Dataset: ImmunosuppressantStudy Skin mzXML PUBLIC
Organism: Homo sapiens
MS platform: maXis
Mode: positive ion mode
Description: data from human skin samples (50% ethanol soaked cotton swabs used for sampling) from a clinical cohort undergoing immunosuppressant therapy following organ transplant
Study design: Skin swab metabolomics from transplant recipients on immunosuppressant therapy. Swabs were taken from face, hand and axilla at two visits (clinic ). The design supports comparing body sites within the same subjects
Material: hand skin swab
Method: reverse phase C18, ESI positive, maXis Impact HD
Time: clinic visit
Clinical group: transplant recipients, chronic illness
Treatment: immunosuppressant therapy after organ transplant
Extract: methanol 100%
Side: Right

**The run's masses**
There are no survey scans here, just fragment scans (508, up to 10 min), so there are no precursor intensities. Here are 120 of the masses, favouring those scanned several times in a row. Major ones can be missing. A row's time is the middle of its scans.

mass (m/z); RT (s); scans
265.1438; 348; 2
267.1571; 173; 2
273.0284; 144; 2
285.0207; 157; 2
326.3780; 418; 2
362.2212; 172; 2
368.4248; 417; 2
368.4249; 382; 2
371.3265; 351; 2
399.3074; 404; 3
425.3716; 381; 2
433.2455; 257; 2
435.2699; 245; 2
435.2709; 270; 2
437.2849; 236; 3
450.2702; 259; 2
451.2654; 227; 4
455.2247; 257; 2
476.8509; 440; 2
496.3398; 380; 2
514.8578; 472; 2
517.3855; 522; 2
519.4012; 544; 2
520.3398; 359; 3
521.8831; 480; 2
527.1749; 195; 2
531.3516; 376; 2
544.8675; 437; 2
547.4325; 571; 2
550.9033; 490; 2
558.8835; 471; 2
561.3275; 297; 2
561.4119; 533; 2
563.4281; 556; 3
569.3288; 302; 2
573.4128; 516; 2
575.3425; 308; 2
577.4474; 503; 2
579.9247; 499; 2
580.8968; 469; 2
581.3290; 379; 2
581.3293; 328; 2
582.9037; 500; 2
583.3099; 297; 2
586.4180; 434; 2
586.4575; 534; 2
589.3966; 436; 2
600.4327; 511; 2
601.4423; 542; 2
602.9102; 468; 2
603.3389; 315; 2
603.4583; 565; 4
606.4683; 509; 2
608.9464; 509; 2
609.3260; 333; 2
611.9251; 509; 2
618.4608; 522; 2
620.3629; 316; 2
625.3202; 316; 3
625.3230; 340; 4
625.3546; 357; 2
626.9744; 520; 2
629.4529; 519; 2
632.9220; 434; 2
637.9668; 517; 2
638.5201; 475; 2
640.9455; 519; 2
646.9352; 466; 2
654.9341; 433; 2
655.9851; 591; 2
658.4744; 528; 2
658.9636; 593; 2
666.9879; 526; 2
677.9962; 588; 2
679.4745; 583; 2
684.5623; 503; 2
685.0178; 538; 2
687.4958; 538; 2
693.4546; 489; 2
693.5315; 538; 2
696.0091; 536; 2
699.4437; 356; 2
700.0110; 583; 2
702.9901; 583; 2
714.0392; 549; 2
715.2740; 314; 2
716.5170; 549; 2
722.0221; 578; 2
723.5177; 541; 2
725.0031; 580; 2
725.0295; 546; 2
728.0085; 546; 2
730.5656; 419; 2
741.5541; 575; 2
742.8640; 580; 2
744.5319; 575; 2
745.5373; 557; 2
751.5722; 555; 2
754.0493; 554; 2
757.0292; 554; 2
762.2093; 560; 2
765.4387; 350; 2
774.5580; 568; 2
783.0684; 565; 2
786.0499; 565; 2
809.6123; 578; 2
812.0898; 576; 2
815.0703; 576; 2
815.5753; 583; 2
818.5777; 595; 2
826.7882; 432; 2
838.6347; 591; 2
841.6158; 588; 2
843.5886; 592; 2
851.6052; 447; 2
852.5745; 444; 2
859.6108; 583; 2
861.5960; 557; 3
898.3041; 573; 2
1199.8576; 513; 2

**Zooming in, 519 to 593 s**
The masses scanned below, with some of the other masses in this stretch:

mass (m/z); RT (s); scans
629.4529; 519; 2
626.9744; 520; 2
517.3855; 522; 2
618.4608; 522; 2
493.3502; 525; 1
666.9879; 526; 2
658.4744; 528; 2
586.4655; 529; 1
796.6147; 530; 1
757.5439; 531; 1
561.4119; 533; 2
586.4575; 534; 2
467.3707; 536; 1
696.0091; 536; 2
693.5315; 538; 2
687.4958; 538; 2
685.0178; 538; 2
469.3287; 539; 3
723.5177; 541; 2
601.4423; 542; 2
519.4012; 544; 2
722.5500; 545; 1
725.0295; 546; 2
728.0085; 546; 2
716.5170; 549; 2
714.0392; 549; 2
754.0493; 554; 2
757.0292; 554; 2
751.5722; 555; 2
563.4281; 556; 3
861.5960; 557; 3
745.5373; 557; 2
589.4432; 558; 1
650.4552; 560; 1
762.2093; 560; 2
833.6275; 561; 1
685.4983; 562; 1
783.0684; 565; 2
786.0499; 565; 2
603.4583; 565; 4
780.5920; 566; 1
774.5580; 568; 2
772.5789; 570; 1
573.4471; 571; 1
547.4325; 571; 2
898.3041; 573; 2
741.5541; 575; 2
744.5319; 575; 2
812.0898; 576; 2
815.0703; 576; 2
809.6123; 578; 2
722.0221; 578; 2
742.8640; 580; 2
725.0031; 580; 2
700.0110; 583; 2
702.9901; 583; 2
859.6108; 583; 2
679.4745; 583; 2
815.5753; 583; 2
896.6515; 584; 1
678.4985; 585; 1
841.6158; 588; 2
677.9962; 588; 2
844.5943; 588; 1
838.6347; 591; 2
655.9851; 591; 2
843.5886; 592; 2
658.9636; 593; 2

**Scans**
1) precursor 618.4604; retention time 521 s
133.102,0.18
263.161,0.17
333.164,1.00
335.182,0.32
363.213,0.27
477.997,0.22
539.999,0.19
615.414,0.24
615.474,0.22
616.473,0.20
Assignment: Low-mass fragments fit 133.102 C10H13+. Formula: undetermined. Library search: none.

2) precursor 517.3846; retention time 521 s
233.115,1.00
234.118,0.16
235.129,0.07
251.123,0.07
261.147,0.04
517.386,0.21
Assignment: Best ion formula, uncertain: C30H54NaO5+. Another ion of the same compound would help confirm this.
Fragment ions:
  233.115 = C12H18NaO3+

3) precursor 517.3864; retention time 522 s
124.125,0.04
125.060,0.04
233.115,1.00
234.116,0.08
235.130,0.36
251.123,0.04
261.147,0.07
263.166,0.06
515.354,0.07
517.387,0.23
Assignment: Likely formula C30H54O5 ([M+Na]+, ion C30H54NaO5+).
Fragment ions:
  517.387 = C30H54NaO5+ (precursor)
  235.130 = C12H20NaO3+
  233.115 = C12H18NaO3+
  125.060 = C7H9O2+

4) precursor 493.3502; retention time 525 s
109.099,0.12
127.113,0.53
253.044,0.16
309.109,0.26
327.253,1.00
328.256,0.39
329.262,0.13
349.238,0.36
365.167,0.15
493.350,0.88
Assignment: Ion formula C27H50NaO6+; adduct and structure open. This scan alone may not settle the call.

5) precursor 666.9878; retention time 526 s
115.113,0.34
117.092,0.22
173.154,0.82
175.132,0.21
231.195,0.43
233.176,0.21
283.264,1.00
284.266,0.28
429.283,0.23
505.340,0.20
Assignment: Low-mass fragments fit 173.154 C10H21O2+, 115.113 C7H15O+. Formula: undetermined. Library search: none.

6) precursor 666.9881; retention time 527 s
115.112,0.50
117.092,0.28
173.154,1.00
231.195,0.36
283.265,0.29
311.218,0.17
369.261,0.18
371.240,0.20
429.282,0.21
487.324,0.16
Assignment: Low-mass fragments fit 117.092 C6H13O2+, 115.112 C7H15O+. Formula: undetermined. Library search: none.

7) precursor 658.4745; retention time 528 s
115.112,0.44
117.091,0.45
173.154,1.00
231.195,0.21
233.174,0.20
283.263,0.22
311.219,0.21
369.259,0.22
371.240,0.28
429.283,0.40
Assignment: Low-mass fragments fit 117.091 C6H13O2+, 115.112 C7H15O+. Formula: undetermined. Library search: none.

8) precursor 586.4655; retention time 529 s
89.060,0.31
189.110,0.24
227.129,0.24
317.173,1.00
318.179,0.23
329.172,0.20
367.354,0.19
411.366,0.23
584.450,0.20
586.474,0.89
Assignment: Best ion formula, uncertain: C40H60NO2+. This scan alone may not settle the call.

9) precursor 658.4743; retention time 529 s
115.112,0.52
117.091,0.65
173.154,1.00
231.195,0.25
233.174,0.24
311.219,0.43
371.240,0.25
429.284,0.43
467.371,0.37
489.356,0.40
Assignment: Low-mass fragments fit 173.154 C10H21O2+, 115.112 C7H15O+. Formula: undetermined. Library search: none.

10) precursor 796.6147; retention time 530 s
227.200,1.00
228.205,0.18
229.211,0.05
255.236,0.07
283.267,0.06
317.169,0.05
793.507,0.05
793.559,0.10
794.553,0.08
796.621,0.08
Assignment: Best ion formula, uncertain: C42H86NO12+.
Fragment ions:
  796.621 = C42H86NO12+ (precursor)
  227.200 = C14H27O2+

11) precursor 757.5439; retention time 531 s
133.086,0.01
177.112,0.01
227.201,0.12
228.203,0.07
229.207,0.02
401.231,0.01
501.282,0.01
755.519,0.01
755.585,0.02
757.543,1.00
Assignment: Ion formula C40H78NaO11+; adduct and structure open. Another ion of the same compound would help confirm this.

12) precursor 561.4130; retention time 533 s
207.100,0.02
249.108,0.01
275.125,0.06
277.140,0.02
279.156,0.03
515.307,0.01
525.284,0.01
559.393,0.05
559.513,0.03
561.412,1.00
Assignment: Best ion formula, uncertain: C32H58NaO6+. Another ion of the same compound would help confirm this.

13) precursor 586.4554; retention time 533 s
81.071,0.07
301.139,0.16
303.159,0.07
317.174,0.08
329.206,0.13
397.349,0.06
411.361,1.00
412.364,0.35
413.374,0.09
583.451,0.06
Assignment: Best ion formula, uncertain: C37H61O5+. What was isolated is the M+1 isotope of that ion.

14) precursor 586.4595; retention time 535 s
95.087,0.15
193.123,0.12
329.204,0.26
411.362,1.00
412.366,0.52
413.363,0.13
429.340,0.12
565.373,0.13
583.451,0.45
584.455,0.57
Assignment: Best ion formula, uncertain: C40H60NO2+. This scan alone may not settle the call.

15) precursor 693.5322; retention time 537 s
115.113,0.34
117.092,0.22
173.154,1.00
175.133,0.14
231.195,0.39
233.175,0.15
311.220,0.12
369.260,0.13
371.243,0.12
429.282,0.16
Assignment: Low-mass fragments fit 117.092 C6H13O2+, 115.113 C7H15O+. Formula: undetermined. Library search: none.

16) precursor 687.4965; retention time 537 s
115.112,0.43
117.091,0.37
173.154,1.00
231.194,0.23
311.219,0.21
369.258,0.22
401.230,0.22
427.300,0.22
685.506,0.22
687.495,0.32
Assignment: Low-mass fragments fit 115.112 C7H15O+. Tentative formulas, best first: C37H71N2O7S+, score 0.09. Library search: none.

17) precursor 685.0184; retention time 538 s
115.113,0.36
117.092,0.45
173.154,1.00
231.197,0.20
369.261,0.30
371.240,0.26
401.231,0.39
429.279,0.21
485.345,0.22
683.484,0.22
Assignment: Low-mass fragments fit 117.092 C6H13O2+, 115.113 C7H15O+. Formula: undetermined. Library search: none.

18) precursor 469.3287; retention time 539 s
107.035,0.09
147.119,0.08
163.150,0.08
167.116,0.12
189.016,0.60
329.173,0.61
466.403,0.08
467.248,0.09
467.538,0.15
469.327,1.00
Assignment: Likely formula C28H46O4 ([M+Na]+, ion C28H46NaO4+). Likely class: Benzene and substituted derivatives.
Fragment ions:
  469.327 = C28H46NaO4+ (precursor)
  329.173 = C18H26NaO4+ (C10H20 lost)
  189.016 = C8H6NaO4+
  107.035 = C3H7O4+
Candidates for C28H46O4 [M+Na]+, with the chance of each:
  Didecyl phthalate, CCCCCCCCCCOC(=O)c1ccccc1C(=O)OCCCCCCCCCC (0.34)
  bis(2-propylheptyl) benzene-1,2-dicarboxylate, CCCCCC(CCC)COC(=O)c1ccccc1C(=O)OCC(CCC)CCCCC (0.04)
  other (0.62)

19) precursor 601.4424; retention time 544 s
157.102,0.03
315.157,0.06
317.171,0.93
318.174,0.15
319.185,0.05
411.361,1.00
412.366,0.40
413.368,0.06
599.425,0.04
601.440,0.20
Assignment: Best ion formula, uncertain: C37H61O6+. This scan alone may not settle the call. Much of the strong signal is not assigned to this ion.

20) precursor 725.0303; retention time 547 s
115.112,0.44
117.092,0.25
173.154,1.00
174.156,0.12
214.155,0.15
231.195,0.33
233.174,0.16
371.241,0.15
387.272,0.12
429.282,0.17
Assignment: Low-mass fragments fit 117.092 C6H13O2+, 115.112 C7H15O+. Formula: undetermined. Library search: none.

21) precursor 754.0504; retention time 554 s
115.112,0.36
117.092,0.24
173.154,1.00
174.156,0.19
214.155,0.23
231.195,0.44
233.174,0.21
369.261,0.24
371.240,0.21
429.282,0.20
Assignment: Low-mass fragments fit 117.092 C6H13O2+, 115.112 C7H15O+. Formula: undetermined. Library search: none.

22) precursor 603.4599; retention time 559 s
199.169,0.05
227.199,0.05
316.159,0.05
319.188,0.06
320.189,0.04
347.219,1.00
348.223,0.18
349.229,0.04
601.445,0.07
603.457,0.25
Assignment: Best ion formula, uncertain: C37H63O6+. This scan alone may not settle the call.

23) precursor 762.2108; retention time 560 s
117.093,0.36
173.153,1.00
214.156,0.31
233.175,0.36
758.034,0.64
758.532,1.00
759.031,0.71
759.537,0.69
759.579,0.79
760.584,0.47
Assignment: Formula: undetermined. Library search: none.

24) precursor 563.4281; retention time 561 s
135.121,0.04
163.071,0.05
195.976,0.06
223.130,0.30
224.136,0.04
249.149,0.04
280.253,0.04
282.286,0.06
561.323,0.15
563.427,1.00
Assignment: Best ion formula, uncertain: C32H60NaO6+.

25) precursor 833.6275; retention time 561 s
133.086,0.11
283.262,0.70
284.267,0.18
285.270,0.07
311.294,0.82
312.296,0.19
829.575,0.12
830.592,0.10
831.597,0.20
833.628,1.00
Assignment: Low-mass fragments fit 133.086 C6H13O3+. Formula: undetermined. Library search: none.

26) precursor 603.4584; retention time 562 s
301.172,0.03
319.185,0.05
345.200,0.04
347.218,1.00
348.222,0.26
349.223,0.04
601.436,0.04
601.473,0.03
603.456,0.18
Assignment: Best ion formula, uncertain: C37H63O6+. This scan alone may not settle the call.

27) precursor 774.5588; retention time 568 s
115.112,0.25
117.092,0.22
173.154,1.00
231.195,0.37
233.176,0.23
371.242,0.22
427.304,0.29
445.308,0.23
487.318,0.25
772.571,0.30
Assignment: Low-mass fragments fit 117.092 C6H13O2+, 115.112 C7H15O+. Formula: undetermined. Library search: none.

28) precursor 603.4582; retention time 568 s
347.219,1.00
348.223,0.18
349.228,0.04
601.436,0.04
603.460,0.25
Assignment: Best ion formula, uncertain: C37H63O6+. This scan alone may not settle the call.

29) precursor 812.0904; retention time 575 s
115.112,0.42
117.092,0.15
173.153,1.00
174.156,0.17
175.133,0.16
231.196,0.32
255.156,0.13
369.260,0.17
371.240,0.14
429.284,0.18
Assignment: Low-mass fragments fit 117.092 C6H13O2+, 115.112 C7H15O+. Formula: undetermined. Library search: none.

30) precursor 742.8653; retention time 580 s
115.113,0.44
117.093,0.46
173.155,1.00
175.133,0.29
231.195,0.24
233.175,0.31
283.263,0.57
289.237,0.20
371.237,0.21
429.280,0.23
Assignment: Low-mass fragments fit 173.155 C10H21O2+. Formula: undetermined. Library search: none.

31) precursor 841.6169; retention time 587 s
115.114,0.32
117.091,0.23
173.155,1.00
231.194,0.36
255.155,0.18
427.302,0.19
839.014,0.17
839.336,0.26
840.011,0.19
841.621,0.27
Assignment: Low-mass fragments fit 173.155 C10H21O2+. Formula: undetermined. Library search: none.

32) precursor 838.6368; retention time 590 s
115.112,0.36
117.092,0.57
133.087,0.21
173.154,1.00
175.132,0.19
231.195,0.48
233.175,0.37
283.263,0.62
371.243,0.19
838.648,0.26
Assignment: Low-mass fragments fit 173.154 C10H21O2+, 133.087 C6H13O3+. Commonly read as 133.087 (polyethylene glycol unit), though other structures fit. Formula: undetermined. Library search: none.

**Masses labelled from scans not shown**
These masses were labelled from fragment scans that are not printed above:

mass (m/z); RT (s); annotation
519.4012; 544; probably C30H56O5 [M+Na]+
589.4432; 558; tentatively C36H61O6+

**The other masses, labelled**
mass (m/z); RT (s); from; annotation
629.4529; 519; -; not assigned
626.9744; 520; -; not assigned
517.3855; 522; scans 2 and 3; probably C30H54O5 [M+Na]+
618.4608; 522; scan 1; not assigned
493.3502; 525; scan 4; probably C27H50NaO6+
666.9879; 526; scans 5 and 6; not assigned
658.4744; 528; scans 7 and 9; not assigned
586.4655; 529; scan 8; tentatively C40H60NO2+
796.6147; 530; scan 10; tentatively C42H86NO12+
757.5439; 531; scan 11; probably C40H78NaO11+
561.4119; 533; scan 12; tentatively C32H58NaO6+
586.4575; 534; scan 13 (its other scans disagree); perhaps an isotope peak of C37H61O5+
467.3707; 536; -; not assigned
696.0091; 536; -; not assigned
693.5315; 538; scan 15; not assigned
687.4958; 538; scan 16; not assigned
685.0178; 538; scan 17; not assigned
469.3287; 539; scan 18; probably C28H46O4 [M+Na]+
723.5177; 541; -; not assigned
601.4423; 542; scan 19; tentatively C37H61O6+ (the spectrum may be mixed)
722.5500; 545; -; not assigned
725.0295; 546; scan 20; not assigned
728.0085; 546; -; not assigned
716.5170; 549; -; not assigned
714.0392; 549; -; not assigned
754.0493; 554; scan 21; not assigned
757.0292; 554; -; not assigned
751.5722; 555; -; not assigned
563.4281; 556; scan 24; tentatively C32H60NaO6+
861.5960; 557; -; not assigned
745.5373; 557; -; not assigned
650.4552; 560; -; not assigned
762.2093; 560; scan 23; not assigned
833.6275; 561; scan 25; not assigned
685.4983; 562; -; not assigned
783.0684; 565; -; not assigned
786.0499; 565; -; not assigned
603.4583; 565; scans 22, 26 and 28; tentatively C37H63O6+
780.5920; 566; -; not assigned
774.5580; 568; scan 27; not assigned
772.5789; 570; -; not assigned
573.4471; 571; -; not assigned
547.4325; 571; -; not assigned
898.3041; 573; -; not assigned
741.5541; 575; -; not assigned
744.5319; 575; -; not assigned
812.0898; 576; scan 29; not assigned
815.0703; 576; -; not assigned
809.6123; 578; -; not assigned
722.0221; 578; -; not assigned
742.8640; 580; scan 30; not assigned
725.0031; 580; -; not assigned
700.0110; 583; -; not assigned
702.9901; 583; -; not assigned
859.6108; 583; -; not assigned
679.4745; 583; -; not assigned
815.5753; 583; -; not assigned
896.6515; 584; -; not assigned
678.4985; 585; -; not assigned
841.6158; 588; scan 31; not assigned
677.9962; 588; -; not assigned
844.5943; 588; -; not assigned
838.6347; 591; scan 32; not assigned
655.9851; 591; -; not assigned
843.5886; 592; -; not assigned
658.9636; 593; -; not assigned